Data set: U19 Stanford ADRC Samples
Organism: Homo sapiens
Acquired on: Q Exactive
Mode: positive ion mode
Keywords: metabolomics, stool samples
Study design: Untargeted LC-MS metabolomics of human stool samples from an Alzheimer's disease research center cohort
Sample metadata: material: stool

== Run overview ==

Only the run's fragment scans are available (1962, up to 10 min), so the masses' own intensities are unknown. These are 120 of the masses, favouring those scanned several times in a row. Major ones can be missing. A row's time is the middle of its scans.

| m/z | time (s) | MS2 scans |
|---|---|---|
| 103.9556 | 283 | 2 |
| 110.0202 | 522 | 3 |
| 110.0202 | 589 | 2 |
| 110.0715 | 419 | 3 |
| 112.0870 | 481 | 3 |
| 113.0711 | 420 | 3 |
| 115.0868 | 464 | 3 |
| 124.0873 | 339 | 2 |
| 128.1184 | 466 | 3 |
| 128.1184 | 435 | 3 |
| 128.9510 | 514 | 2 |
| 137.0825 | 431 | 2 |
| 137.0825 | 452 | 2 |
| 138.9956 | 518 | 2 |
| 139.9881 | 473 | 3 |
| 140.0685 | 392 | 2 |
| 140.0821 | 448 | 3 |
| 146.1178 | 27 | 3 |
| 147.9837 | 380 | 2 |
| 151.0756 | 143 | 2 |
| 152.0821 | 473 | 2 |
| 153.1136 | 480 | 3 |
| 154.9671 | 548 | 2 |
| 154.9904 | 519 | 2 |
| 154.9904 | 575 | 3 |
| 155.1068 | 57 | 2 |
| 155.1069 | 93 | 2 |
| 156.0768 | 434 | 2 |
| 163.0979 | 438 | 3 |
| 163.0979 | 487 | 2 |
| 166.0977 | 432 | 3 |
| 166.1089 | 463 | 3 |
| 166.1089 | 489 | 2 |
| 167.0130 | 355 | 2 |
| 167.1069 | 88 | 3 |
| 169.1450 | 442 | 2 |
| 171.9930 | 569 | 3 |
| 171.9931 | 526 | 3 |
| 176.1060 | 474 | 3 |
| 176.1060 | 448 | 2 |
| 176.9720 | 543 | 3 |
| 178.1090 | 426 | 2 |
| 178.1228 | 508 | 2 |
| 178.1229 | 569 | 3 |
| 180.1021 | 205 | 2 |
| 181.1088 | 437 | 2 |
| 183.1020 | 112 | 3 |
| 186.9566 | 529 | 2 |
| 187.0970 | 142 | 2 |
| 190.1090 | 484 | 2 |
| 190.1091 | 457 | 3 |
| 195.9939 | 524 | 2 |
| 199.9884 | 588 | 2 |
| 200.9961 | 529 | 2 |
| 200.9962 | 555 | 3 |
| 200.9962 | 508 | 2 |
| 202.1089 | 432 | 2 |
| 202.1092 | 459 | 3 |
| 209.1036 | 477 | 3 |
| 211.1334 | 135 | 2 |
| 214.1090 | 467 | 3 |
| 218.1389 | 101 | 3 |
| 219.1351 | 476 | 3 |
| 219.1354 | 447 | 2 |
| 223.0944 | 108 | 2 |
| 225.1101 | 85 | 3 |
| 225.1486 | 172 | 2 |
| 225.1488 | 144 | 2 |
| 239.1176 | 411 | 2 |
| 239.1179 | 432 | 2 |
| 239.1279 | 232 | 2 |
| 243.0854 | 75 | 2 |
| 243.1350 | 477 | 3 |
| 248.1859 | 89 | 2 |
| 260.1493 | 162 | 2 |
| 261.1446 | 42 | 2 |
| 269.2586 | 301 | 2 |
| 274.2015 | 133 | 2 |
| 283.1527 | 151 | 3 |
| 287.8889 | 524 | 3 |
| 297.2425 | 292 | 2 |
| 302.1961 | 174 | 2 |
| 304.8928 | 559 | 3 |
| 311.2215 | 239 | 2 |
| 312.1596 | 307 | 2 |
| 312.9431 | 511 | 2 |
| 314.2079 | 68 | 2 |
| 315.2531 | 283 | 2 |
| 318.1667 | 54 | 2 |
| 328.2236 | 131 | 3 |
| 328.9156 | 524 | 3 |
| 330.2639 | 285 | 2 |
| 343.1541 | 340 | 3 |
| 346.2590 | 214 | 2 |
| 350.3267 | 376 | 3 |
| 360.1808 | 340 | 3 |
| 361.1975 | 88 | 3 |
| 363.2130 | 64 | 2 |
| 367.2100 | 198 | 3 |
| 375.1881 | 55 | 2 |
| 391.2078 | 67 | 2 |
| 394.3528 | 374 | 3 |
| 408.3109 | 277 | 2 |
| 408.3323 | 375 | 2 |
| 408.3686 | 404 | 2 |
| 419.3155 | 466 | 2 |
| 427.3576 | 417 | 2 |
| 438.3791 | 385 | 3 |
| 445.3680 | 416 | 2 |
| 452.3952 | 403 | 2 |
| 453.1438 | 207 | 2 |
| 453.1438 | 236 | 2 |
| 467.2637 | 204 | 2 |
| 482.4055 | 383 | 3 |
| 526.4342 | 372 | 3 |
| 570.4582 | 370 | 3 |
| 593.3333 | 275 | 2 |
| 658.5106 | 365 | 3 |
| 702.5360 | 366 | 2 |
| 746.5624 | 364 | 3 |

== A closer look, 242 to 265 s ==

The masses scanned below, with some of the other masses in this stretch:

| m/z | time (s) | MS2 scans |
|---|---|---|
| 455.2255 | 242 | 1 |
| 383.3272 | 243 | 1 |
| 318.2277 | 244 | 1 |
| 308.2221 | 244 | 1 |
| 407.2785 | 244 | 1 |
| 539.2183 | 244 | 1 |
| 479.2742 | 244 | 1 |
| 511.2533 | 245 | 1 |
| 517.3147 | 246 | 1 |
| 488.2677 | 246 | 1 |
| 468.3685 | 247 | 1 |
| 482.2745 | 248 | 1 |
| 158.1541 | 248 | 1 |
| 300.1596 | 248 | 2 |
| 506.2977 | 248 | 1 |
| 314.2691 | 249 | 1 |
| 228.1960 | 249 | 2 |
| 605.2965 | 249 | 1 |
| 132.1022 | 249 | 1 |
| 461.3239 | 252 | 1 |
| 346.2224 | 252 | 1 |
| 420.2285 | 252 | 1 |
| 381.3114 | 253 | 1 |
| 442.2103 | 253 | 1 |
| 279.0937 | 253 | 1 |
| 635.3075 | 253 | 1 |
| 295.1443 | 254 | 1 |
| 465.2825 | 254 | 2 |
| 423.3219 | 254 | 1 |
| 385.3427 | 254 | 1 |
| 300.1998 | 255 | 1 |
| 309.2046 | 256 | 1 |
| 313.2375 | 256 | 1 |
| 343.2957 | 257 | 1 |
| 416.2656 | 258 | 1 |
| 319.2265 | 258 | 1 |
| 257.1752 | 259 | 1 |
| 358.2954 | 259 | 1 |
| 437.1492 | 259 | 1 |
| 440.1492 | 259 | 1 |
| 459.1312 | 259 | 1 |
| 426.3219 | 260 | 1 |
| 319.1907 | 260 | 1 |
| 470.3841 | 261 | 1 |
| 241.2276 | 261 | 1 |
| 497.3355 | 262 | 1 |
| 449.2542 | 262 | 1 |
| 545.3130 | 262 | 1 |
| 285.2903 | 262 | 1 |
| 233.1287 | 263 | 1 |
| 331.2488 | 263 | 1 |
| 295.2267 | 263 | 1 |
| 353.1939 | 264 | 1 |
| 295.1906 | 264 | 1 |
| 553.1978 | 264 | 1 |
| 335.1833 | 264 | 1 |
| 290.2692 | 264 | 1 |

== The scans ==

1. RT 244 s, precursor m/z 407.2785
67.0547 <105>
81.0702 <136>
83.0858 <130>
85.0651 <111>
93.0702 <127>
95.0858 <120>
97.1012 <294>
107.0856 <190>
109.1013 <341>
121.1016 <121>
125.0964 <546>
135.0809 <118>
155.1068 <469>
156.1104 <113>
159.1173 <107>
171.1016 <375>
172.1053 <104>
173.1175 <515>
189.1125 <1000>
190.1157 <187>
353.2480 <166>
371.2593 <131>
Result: Likely formula C24H38O5 ([M+H]+, ion C24H39O5+). Confidence 0.77.
Peak formulas, by exact mass:
- 371.2593 C24H35O3+ (loss of 2 H2O)
- 353.2480 C24H33O2+ (loss of 3 H2O)
- 189.1125 C9H17O4+
- 173.1175 C9H17O3+
- 171.1016 C9H15O3+
- 159.1173 C12H15+
- 155.1068 C9H15O2+
- 135.0809 C9H11O+
- 125.0964 C8H13O+
- 121.1016 C9H13+
- 109.1013 C8H13+
- 107.0856 C8H11+
- 97.1012 C7H13+
- 95.0858 C7H11+
- 93.0702 C7H9+
- 85.0651 C5H9O+
- 83.0858 C6H11+
- 81.0702 C6H9+
- 67.0547 C5H7+

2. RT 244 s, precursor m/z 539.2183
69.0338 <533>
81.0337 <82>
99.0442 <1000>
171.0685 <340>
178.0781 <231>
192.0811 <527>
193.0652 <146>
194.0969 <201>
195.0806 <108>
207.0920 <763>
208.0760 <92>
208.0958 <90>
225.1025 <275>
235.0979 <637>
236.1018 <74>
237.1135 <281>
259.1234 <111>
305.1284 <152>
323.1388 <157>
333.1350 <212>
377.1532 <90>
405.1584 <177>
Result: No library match. No formula scored well. Small ions: 99.0442 C5H7O2+, 81.0337 C5H5O+, 69.0338 C4H5O+.

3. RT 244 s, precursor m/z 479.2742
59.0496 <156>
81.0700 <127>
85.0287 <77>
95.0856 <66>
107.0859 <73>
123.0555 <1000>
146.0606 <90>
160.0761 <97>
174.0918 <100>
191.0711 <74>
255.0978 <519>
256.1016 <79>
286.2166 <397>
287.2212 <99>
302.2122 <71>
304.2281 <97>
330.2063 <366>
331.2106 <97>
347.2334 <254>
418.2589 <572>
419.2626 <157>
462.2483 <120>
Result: Ion formula C25H39N2O7+; adduct and structure open. Confidence 0.92.
Peak formulas, by exact mass:
- 462.2483 C25H36NO7+ (loss of NH3)
- 418.2589 C24H36NO5+ (loss of CH3NO2)
- 347.2334 C20H31N2O3+
- 330.2063 C20H28NO3+
- 304.2281 C19H30NO2+
- 302.2122 C19H28NO2+
- 286.2166 C19H28NO+
- 255.0978 C11H15N2O5+
- 191.0711 C11H11O3+
- 174.0918 C11H12NO+
- 160.0761 C10H10NO+
- 146.0606 C9H8NO+
- 123.0555 C6H7N2O+
- 107.0859 C8H11+
- 95.0856 C7H11+
- 85.0287 C4H5O2+
- 81.0700 C6H9+
- 59.0496 C3H7O+

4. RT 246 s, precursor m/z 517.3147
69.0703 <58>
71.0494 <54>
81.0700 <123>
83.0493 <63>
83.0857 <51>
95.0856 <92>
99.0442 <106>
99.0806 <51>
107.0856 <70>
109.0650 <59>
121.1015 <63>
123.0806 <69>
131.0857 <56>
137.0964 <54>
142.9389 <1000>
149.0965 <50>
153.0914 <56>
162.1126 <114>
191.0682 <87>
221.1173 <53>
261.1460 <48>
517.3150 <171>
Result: Ion formula probably C28H46NaO7+. This ion alone may not settle the call. Much of the strong signal is not assigned to this ion.

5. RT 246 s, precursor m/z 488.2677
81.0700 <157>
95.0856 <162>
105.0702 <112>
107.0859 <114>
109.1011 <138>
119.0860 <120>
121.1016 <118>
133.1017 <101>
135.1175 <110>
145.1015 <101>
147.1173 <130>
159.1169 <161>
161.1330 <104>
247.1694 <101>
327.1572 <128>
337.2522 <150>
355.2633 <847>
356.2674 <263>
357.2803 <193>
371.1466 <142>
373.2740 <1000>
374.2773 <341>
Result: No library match. No formula scored well. Small ions: 161.1330 C12H17+, 159.1169 C12H15+, 147.1173 C11H15+, 145.1015 C11H13+, 135.1175 C10H15+, 133.1017 C10H13+, 121.1016 C9H13+, 119.0860 C9H11+, 109.1011 C8H13+, 107.0859 C8H11+, 105.0702 C8H9+, 95.0856 C7H11+, 81.0700 C6H9+.

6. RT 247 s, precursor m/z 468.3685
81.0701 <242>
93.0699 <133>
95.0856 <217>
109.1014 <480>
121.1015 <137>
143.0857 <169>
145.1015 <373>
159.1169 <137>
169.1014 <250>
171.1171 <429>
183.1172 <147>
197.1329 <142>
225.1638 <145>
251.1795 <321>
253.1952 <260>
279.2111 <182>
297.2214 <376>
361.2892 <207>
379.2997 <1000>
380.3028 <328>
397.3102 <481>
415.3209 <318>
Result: Likely formula C27H46O5 ([M+NH4]+, ion C27H50NO5+). Confidence 0.95. Class: Steroids and steroid derivatives.
Peak formulas, by exact mass:
- 415.3209 C27H43O3+ (loss of 2 H2O + NH3)
- 397.3102 C27H41O2+
- 379.2997 C27H39O+
- 253.1952 C19H25+
- 251.1795 C19H23+
- 225.1638 C17H21+
- 197.1329 C15H17+
- 183.1172 C14H15+
- 171.1171 C13H15+
- 169.1014 C13H13+
- 159.1169 C12H15+
- 145.1015 C11H13+
- 143.0857 C11H11+
- 121.1015 C9H13+
- 109.1014 C8H13+
- 95.0856 C7H11+
- 93.0699 C7H9+
- 81.0701 C6H9+

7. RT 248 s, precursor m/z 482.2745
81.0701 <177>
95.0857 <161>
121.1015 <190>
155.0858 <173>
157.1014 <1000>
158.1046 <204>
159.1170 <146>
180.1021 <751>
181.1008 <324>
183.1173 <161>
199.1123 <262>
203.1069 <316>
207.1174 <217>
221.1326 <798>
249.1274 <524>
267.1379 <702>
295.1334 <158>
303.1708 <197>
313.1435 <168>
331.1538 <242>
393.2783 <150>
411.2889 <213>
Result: Ion formula C25H40NO8+; adduct and structure open. Confidence 0.98.
Peak formulas, by exact mass:
- 249.1274 C18H17O+
- 221.1326 C17H17+
- 207.1174 C16H15+
- 203.1069 C13H15O2+
- 199.1123 C14H15O+
- 183.1173 C14H15+
- 181.1008 C14H13+
- 180.1021 C10H14NO2+
- 159.1170 C12H15+
- 157.1014 C12H13+
- 155.0858 C12H11+
- 121.1015 C9H13+
- 95.0857 C7H11+
- 81.0701 C6H9+

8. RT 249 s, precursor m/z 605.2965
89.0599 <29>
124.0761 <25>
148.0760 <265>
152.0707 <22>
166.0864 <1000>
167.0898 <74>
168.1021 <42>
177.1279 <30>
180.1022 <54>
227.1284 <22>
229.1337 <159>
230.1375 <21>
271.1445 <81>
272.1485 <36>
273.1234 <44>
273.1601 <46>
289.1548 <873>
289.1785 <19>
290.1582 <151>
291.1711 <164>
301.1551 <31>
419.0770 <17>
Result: Ion formula C33H41N4O7+; adduct and structure open. Confidence 0.92.
Peak formulas, by exact mass:
- 291.1711 C16H23N2O3+
- 289.1548 C16H21N2O3+
- 273.1601 C16H21N2O2+
- 273.1234 C15H17N2O3+
- 271.1445 C16H19N2O2+
- 229.1337 C14H17N2O+
- 180.1022 C10H14NO2+
- 168.1021 C9H14NO2+
- 166.0864 C9H12NO2+
- 148.0760 C9H10NO+

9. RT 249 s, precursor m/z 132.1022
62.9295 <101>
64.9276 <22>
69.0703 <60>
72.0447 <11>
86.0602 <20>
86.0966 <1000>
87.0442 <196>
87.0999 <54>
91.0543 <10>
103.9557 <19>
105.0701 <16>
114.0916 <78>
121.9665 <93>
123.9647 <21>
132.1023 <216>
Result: Likely formula C6H13NO2 ([M+H]+, ion C6H14NO2+). Confidence 0.98. Class: Carboxylic acids and derivatives.
Peak formulas, by exact mass:
- 132.1023 C6H14NO2+ precursor
- 114.0916 C6H12NO+ (loss of H2O)
- 87.0442 C4H7O2+ (loss of C2H7N)
- 86.0966 C5H12N+ (loss of CH2O2)
- 69.0703 C5H9+ (loss of CH5NO2)
Ranked candidates for C6H13NO2 [M+H]+:
- Leucine, CC(C)CC(N)C(=O)O, p=0.33
- Isoleucine, CCC(C)C(N)C(=O)O, p=0.13
- none of these, p=0.54

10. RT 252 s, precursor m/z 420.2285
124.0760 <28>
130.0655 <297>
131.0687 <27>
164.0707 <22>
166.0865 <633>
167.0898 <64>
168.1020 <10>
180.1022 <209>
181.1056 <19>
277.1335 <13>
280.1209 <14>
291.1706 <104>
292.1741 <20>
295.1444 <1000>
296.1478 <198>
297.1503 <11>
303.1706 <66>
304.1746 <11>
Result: Ion formula probably C25H30N3O3+. Confidence 0.61.
Peak formulas, by exact mass:
- 303.1706 C17H23N2O3+
- 295.1444 C18H19N2O2+
- 291.1706 C16H23N2O3+
- 180.1022 C10H14NO2+
- 166.0865 C9H12NO2+
- 130.0655 C9H8N+

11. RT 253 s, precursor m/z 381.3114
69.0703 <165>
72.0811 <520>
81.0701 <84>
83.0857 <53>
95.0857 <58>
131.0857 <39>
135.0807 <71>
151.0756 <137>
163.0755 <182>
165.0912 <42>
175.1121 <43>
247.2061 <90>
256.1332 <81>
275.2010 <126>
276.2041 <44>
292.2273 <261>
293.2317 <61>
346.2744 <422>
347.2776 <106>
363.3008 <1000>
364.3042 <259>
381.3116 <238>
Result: Likely formula C22H40N2O3 ([M+H]+, ion C22H41N2O3+). Confidence 0.94.
Peak formulas, by exact mass:
- 381.3116 C22H41N2O3+ precursor
- 363.3008 C22H39N2O2+ (loss of H2O)
- 346.2744 C22H36NO2+ (loss of H2O + NH3)
- 292.2273 C18H30NO2+ (loss of C4H11NO)
- 247.2061 C17H27O+
- 175.1121 C12H15O+
- 165.0912 C10H13O2+
- 163.0755 C10H11O2+
- 151.0756 C9H11O2+
- 135.0807 C9H11O+
- 95.0857 C7H11+
- 83.0857 C6H11+
- 81.0701 C6H9+
- 72.0811 C4H10N+
- 69.0703 C5H9+

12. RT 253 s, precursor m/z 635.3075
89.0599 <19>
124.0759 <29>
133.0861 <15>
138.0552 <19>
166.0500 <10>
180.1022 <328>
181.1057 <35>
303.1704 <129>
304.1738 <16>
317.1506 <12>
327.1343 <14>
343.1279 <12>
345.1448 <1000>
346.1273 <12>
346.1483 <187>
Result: Likely formula C34H42N4O8 ([M+H]+, ion C34H43N4O8+). Confidence 0.87.
Peak formulas, by exact mass:
- 345.1448 C18H21N2O5+
- 303.1704 C17H23N2O3+
- 180.1022 C10H14NO2+

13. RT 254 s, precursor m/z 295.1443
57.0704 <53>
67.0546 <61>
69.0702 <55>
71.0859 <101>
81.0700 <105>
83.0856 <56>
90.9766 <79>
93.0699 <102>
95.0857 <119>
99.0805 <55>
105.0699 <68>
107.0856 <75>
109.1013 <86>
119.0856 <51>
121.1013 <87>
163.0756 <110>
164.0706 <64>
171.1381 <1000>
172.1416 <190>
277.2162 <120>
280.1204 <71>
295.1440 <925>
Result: Ion formula probably C18H19N2O2+. This spectrum alone may not be enough to confirm it.

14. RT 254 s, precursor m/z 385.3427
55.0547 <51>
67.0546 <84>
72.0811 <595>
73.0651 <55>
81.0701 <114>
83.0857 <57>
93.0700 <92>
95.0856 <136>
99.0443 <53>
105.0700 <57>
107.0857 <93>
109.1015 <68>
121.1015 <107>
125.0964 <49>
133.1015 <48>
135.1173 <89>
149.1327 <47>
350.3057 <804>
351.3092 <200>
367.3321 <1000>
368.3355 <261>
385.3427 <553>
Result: Likely formula C22H44N2O3 ([M+H]+, ion C22H45N2O3+). Confidence 0.96.
Peak formulas, by exact mass:
- 385.3427 C22H45N2O3+ precursor
- 367.3321 C22H43N2O2+ (loss of H2O)
- 350.3057 C22H40NO2+ (loss of H2O + NH3)
- 149.1327 C11H17+
- 135.1173 C10H15+
- 133.1015 C10H13+
- 125.0964 C8H13O+
- 121.1015 C9H13+
- 109.1015 C8H13+
- 107.0857 C8H11+
- 105.0700 C8H9+
- 99.0443 C5H7O2+
- 95.0856 C7H11+
- 93.0700 C7H9+
- 83.0857 C6H11+
- 81.0701 C6H9+
- 73.0651 C4H9O+
- 72.0811 C4H10N+
- 67.0546 C5H7+
- 55.0547 C4H7+

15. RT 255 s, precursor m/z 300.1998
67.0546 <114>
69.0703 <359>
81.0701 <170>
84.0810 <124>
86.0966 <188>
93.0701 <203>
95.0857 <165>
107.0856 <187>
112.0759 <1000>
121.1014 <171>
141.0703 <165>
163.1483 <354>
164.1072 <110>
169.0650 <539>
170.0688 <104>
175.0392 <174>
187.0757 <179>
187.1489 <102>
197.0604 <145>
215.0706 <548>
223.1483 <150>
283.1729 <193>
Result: Ion formula probably C16H30NO2S+. A better scan would help confirm this. Confidence 0.76.
Peak formulas, by exact mass:
- 283.1729 C16H27O2S+ (loss of NH3)
- 187.1489 C14H19+
- 164.1072 C10H14NO+
- 163.1483 C12H19+
- 141.0703 C11H9+
- 121.1014 C9H13+
- 112.0759 C6H10NO+
- 107.0856 C8H11+
- 95.0857 C7H11+
- 93.0701 C7H9+
- 86.0966 C5H12N+
- 84.0810 C5H10N+
- 81.0701 C6H9+
- 69.0703 C5H9+
- 67.0546 C5H7+

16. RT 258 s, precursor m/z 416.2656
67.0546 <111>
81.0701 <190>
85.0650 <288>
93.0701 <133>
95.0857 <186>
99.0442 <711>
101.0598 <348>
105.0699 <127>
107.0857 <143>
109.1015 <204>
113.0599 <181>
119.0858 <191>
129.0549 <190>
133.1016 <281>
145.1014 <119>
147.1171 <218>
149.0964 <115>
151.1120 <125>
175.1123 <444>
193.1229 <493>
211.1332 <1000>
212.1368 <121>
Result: Likely formula C21H34O7 ([M+NH4]+, ion C21H38NO7+). Confidence 0.95.
Peak formulas, by exact mass:
- 211.1332 C12H19O3+
- 193.1229 C12H17O2+
- 175.1123 C12H15O+
- 151.1120 C10H15O+
- 149.0964 C10H13O+
- 147.1171 C11H15+
- 145.1014 C11H13+
- 133.1016 C10H13+
- 129.0549 C6H9O3+
- 119.0858 C9H11+
- 113.0599 C6H9O2+
- 109.1015 C8H13+
- 107.0857 C8H11+
- 105.0699 C8H9+
- 101.0598 C5H9O2+
- 99.0442 C5H7O2+
- 95.0857 C7H11+
- 93.0701 C7H9+
- 85.0650 C5H9O+
- 81.0701 C6H9+
- 67.0546 C5H7+

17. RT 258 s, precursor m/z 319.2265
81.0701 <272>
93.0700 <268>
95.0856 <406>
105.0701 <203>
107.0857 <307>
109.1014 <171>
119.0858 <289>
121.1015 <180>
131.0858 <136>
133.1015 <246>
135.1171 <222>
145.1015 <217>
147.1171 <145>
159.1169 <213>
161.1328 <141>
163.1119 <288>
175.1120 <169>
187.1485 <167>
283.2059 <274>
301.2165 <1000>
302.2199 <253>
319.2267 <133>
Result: Ion formula C20H31O3+; adduct and structure open. Confidence 1.00.
Peak formulas, by exact mass:
- 319.2267 C20H31O3+ precursor
- 301.2165 C20H29O2+ (loss of H2O)
- 283.2059 C20H27O+ (loss of 2 H2O)
- 187.1485 C14H19+
- 175.1120 C12H15O+
- 163.1119 C11H15O+
- 161.1328 C12H17+
- 159.1169 C12H15+
- 147.1171 C11H15+
- 145.1015 C11H13+
- 135.1171 C10H15+
- 133.1015 C10H13+
- 131.0858 C10H11+
- 121.1015 C9H13+
- 119.0858 C9H11+
- 109.1014 C8H13+
- 107.0857 C8H11+
- 105.0701 C8H9+
- 95.0856 C7H11+
- 93.0700 C7H9+
- 81.0701 C6H9+

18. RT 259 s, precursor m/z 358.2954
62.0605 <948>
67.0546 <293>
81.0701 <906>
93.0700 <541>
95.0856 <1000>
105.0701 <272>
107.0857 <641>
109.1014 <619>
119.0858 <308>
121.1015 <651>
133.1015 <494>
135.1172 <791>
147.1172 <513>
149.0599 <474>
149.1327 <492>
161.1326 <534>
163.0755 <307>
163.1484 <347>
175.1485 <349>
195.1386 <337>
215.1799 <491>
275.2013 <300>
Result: Ion formula probably C20H40NO4+. A better scan would help confirm this. Confidence 0.80.
Peak formulas, by exact mass:
- 195.1386 C12H19O2+
- 175.1485 C13H19+
- 163.1484 C12H19+
- 163.0755 C10H11O2+
- 161.1326 C12H17+
- 149.1327 C11H17+
- 149.0599 C9H9O2+
- 147.1172 C11H15+
- 135.1172 C10H15+
- 133.1015 C10H13+
- 121.1015 C9H13+
- 119.0858 C9H11+
- 109.1014 C8H13+
- 107.0857 C8H11+
- 105.0701 C8H9+
- 95.0856 C7H11+
- 93.0700 C7H9+
- 81.0701 C6H9+
- 67.0546 C5H7+
- 62.0605 C2H8NO+

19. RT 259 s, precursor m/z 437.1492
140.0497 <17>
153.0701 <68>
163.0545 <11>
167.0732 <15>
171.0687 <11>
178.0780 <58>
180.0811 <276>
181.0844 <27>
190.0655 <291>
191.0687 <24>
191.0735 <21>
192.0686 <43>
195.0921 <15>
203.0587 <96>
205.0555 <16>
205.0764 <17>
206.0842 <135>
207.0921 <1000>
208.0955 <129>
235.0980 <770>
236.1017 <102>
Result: Losartan carboxylic acid, C22H21ClN6O2, [M+H]+, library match (level 2). SMILES CCCCc1nc(Cl)c(C(=O)O)n1Cc1ccc(-c2ccccc2-c2nn[nH]n2)cc1.
Peak formulas, by exact mass:
- 235.0980 C14H11N4+
- 207.0921 C14H11N2+
- 206.0842 C14H10N2+•
- 205.0764 C14H9N2+
- 203.0587 C8H12ClN2O2+
- 195.0921 C13H11N2+
- 190.0655 C14H8N+
- 180.0811 C13H10N+
- 171.0687 C8H12ClN2+
- 153.0701 C12H9+
- 140.0497 C10H6N+

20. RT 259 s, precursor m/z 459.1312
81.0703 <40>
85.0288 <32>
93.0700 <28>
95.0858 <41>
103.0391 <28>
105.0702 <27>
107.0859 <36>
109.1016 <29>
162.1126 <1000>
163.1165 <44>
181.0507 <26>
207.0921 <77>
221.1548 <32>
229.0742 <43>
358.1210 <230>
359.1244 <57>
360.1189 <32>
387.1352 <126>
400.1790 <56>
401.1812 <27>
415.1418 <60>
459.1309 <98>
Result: Elutes with scan 19, and the two masses fit one molecule, C22H21ClN6O2, as [M+H]+ there and [M+Na]+ here. Tentatively Losartan carboxylic acid, CCCCc1nc(Cl)c(C(=O)O)n1Cc1ccc(-c2ccccc2-c2nn[nH]n2)cc1 (C22H21ClN6O2, [M+Na]+). Confidence 0.58.
Peak formulas, by exact mass:
- 459.1309 C22H21ClN6NaO2+ precursor
- 415.1418 C21H21ClN6Na+ (loss of CO2)
- 387.1352 C21H21ClN4Na+ (loss of CN2O2)
- 95.0858 C7H11+
Ranked candidates for C22H21ClN6O2 [M+Na]+:
- Losartan carboxylic acid, CCCCc1nc(Cl)c(C(=O)O)n1Cc1ccc(-c2ccccc2-c2nn[nH]n2)cc1, p=0.58
- none of these, p=0.42

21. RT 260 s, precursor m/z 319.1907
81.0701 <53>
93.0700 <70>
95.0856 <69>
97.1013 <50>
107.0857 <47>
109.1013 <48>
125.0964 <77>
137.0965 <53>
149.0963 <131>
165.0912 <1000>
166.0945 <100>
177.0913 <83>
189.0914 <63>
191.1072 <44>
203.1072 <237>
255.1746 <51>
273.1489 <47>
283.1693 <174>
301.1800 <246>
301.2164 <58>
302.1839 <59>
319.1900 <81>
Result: Ion formula C19H27O4+; adduct and structure open. Confidence 1.00.
Peak formulas, by exact mass:
- 319.1900 C19H27O4+ precursor
- 301.1800 C19H25O3+ (loss of H2O)
- 283.1693 C19H23O2+ (loss of 2 H2O)
- 273.1489 C17H21O3+ (loss of C2H6O)
- 255.1746 C18H23O+ (loss of CH2O2 + H2O)
- 203.1072 C13H15O2+
- 191.1072 C12H15O2+
- 189.0914 C12H13O2+
- 177.0913 C11H13O2+
- 165.0912 C10H13O2+
- 149.0963 C10H13O+
- 137.0965 C9H13O+
- 125.0964 C8H13O+
- 109.1013 C8H13+
- 107.0857 C8H11+
- 97.1013 C7H13+
- 95.0856 C7H11+
- 93.0700 C7H9+
- 81.0701 C6H9+

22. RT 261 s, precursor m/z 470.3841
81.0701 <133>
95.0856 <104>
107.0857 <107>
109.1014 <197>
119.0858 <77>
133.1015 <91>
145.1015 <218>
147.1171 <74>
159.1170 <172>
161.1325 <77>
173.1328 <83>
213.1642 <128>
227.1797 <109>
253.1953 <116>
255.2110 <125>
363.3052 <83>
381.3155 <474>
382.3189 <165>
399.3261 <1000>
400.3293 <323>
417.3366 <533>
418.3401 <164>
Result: Likely formula C27H48O5 ([M+NH4]+, ion C27H52NO5+). Confidence 0.99.
Peak formulas, by exact mass:
- 417.3366 C27H45O3+ (loss of 2 H2O + NH3)
- 399.3261 C27H43O2+
- 381.3155 C27H41O+
- 255.2110 C19H27+
- 253.1953 C19H25+
- 227.1797 C17H23+
- 213.1642 C16H21+
- 173.1328 C13H17+
- 161.1325 C12H17+
- 159.1170 C12H15+
- 147.1171 C11H15+
- 145.1015 C11H13+
- 133.1015 C10H13+
- 119.0858 C9H11+
- 109.1014 C8H13+
- 107.0857 C8H11+
- 95.0856 C7H11+
- 81.0701 C6H9+
Ranked candidates for C27H48O5 [M+NH4]+:
- 5beta-Bufol, CC(CCCC(C)(O)CO)C1CCC2C3C(O)CC4CC(O)CCC4(C)C3CC(O)C12C, p=0.14
- 5b-Cholestane-3a,7a,12a,24,25-pentol, CC(CCC(O)C(C)(C)O)C1CCC2C3C(O)CC4CC(O)CCC4(C)C3CC(O)C12C, p=0.08
- 5b-Cholestane-3a,7a,12a,23R,25-pentol, CC(CC(O)CC(C)(C)O)C1CCC2C3C(O)CC4CC(O)CCC4(C)C3CC(O)C12C, p=0.05
- 5beta-cholestane-3alpha,7alpha,12alpha,24,26-pentol, CC(CO)C(O)CCC(C)C1CCC2C3C(O)CC4CC(O)CCC4(C)C3CC(O)C12C, p=0.04
- none of these, p=0.69

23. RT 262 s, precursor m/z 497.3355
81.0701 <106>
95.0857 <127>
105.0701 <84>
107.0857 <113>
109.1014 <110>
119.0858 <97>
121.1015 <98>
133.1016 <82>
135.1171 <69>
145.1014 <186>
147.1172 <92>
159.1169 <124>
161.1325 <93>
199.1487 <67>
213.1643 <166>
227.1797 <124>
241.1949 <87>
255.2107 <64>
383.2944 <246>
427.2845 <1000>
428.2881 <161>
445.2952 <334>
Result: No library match. Ranked ion formulas (unconfirmed): C23H50N2O7P+, score 0.50. Small ions: 161.1325 C12H17+, 159.1169 C12H15+, 147.1172 C11H15+, 145.1014 C11H13+, 135.1171 C10H15+, 133.1016 C10H13+, 121.1015 C9H13+, 119.0858 C9H11+, 109.1014 C8H13+, 107.0857 C8H11+, 105.0701 C8H9+, 95.0857 C7H11+, 81.0701 C6H9+.

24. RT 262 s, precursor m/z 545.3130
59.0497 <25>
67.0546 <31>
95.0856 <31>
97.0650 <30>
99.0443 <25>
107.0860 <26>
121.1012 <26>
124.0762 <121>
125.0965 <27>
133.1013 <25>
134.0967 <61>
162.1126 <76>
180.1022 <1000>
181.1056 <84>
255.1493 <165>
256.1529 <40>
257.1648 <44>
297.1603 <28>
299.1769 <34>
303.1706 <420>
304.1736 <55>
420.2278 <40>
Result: Ion formula probably C32H41N4O4+. Confidence 0.72.
Peak formulas, by exact mass:
- 303.1706 C17H23N2O3+
- 257.1648 C16H21N2O+
- 255.1493 C16H19N2O+
- 180.1022 C10H14NO2+
- 162.1126 C7H16NO3+
- 134.0967 C9H12N+
- 124.0762 C7H10NO+

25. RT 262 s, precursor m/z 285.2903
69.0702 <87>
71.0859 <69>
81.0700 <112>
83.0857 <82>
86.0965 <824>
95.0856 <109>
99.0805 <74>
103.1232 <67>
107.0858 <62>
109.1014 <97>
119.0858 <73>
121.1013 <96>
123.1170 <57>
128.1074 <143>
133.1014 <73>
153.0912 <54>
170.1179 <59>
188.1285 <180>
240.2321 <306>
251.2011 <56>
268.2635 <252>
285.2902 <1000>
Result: Likely formula C17H36N2O ([M+H]+, ion C17H37N2O+). Confidence 0.84.
Peak formulas, by exact mass:
- 285.2902 C17H37N2O+ precursor
- 268.2635 C17H34NO+ (loss of NH3)
- 240.2321 C15H30NO+ (loss of C2H7N)
- 133.1014 C10H13+
- 128.1074 C7H14NO+
- 123.1170 C9H15+
- 121.1013 C9H13+
- 119.0858 C9H11+
- 109.1014 C8H13+
- 107.0858 C8H11+
- 103.1232 C5H15N2+
- 99.0805 C6H11O+
- 95.0856 C7H11+
- 86.0965 C5H12N+
- 83.0857 C6H11+
- 81.0700 C6H9+
- 71.0859 C5H11+
- 69.0702 C5H9+
Ranked candidates for C17H36N2O [M+H]+:
- N-(5-aminopentyl)dodecanamide, CCCCCCCCCCCC(=O)NCCCCCN (in silico), p=0.13
- N-(3-aminopropyl)tetradecanamide, CCCCCCCCCCCCCC(=O)NCCCN, p=0.03
- none of these, p=0.84

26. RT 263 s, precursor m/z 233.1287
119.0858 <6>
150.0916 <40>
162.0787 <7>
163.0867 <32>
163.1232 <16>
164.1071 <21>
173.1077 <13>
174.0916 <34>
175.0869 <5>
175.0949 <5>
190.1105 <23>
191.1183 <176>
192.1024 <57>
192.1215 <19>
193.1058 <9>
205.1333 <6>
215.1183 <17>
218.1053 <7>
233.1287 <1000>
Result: Ion formula C13H17N2O2+; adduct and structure open. Confidence 1.00.
Peak formulas, by exact mass:
- 233.1287 C13H17N2O2+ precursor
- 215.1183 C13H15N2O+ (loss of H2O)
- 192.1024 C11H14NO2+ (loss of C2H3N)
- 191.1183 C11H15N2O+ (loss of C2H2O)
- 190.1105 C11H14N2O+•
- 174.0916 C11H12NO+ (loss of C2H5NO)
- 173.1077 C11H13N2+ (loss of C2H4O2)
- 164.1071 C10H14NO+ (loss of C3H3NO)
- 163.1232 C10H15N2+ (loss of C3H2O2)
- 163.0867 C9H11N2O+ (loss of C4H6O)
- 150.0916 C9H12NO+ (loss of C4H5NO)

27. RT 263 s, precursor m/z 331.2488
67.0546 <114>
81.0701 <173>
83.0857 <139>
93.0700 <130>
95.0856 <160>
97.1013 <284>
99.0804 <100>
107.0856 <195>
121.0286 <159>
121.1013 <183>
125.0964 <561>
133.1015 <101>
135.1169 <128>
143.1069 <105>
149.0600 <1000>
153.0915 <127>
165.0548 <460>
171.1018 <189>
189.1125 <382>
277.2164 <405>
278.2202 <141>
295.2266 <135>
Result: Likely formula C18H34O5 ([M+H]+, ion C18H35O5+). Confidence 0.97.
Peak formulas, by exact mass:
- 295.2266 C18H31O3+ (loss of 2 H2O)
- 277.2164 C18H29O2+ (loss of 3 H2O)
- 189.1125 C9H17O4+
- 171.1018 C9H15O3+
- 153.0915 C9H13O2+
- 149.0600 C9H9O2+
- 143.1069 C8H15O2+
- 135.1169 C10H15+
- 133.1015 C10H13+
- 125.0964 C8H13O+
- 121.1013 C9H13+
- 121.0286 C7H5O2+
- 107.0856 C8H11+
- 99.0804 C6H11O+
- 97.1013 C7H13+
- 95.0856 C7H11+
- 93.0700 C7H9+
- 83.0857 C6H11+
- 81.0701 C6H9+
- 67.0546 C5H7+

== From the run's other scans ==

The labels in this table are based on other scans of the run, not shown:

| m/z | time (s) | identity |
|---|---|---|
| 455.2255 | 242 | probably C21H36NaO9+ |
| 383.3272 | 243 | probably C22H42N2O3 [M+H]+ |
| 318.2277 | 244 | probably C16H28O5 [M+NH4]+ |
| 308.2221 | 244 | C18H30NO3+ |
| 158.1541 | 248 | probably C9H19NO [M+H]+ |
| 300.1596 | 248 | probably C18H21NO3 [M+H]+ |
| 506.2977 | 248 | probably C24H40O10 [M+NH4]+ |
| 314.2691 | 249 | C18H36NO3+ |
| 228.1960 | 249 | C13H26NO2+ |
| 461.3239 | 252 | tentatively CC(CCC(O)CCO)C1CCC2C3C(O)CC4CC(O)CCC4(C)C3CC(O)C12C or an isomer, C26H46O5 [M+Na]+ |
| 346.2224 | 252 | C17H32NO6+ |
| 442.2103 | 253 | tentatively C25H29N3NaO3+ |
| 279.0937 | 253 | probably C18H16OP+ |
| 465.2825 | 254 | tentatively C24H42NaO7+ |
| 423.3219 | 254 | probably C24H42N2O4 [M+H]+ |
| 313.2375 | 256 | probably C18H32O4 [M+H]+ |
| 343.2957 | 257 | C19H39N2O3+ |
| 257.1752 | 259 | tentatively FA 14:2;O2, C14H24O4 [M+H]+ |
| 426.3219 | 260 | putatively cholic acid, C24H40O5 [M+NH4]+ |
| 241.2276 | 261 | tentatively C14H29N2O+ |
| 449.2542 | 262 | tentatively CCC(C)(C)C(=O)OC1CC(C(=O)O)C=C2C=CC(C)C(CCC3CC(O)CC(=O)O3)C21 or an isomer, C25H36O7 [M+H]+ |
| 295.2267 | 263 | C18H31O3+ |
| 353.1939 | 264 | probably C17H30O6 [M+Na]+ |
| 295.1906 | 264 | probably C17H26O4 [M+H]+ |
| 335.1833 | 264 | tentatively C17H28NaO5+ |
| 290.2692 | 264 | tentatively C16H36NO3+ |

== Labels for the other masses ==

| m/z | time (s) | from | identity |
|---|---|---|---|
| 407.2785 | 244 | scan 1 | probably C24H38O5 [M+H]+ |
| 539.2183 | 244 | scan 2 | not assigned |
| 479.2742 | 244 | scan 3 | C25H39N2O7+ |
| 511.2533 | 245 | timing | probably [M+Na]+ of the molecule that gives 506.2977 (C24H40O10) |
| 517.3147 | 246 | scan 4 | tentatively C28H46NaO7+ (the spectrum may be mixed) |
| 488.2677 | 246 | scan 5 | not assigned |
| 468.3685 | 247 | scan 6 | probably C27H46O5 [M+NH4]+ |
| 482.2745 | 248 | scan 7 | C25H40NO8+ |
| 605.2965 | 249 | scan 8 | C33H41N4O7+ |
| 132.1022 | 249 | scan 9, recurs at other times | probably C6H13NO2 [M+H]+ (perhaps background, or a peak's tail) |
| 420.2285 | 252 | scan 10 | tentatively C25H30N3O3+ |
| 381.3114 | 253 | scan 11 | probably C22H40N2O3 [M+H]+ |
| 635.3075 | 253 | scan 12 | probably C34H42N4O8 [M+H]+ |
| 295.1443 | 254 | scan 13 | tentatively C18H19N2O2+ |
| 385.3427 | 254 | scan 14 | probably C22H44N2O3 [M+H]+ |
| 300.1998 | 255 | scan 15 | tentatively C16H30NO2S+ |
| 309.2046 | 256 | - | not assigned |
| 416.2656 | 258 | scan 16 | probably C21H34O7 [M+NH4]+ |
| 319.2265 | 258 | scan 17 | C20H31O3+ |
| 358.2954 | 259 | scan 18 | tentatively C20H40NO4+ |
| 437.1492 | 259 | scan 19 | putatively Losartan carboxylic acid, C22H21ClN6O2 [M+H]+ |
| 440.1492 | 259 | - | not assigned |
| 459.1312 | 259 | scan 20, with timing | probably [M+Na]+ of the molecule that gives 437.1492 (putatively Losartan carboxylic acid) |
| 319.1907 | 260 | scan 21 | C19H27O4+ |
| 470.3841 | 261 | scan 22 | probably C27H48O5 [M+NH4]+ |
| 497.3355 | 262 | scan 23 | not assigned |
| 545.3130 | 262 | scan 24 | tentatively C32H41N4O4+ |
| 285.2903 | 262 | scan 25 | probably C17H36N2O [M+H]+ |
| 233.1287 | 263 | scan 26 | C13H17N2O2+ |
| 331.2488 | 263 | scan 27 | probably C18H34O5 [M+H]+ |
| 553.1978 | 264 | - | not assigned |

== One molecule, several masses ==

- At 248 s, 2 masses probably come from one molecule, C24H40O10: 506.2977 [M+NH4]+ and 511.2533 [M+Na]+.
- At 259 s, 2 masses probably come from one molecule, putatively Losartan carboxylic acid (C22H21ClN6O2): 437.1492 [M+H]+ and 459.1312 [M+Na]+.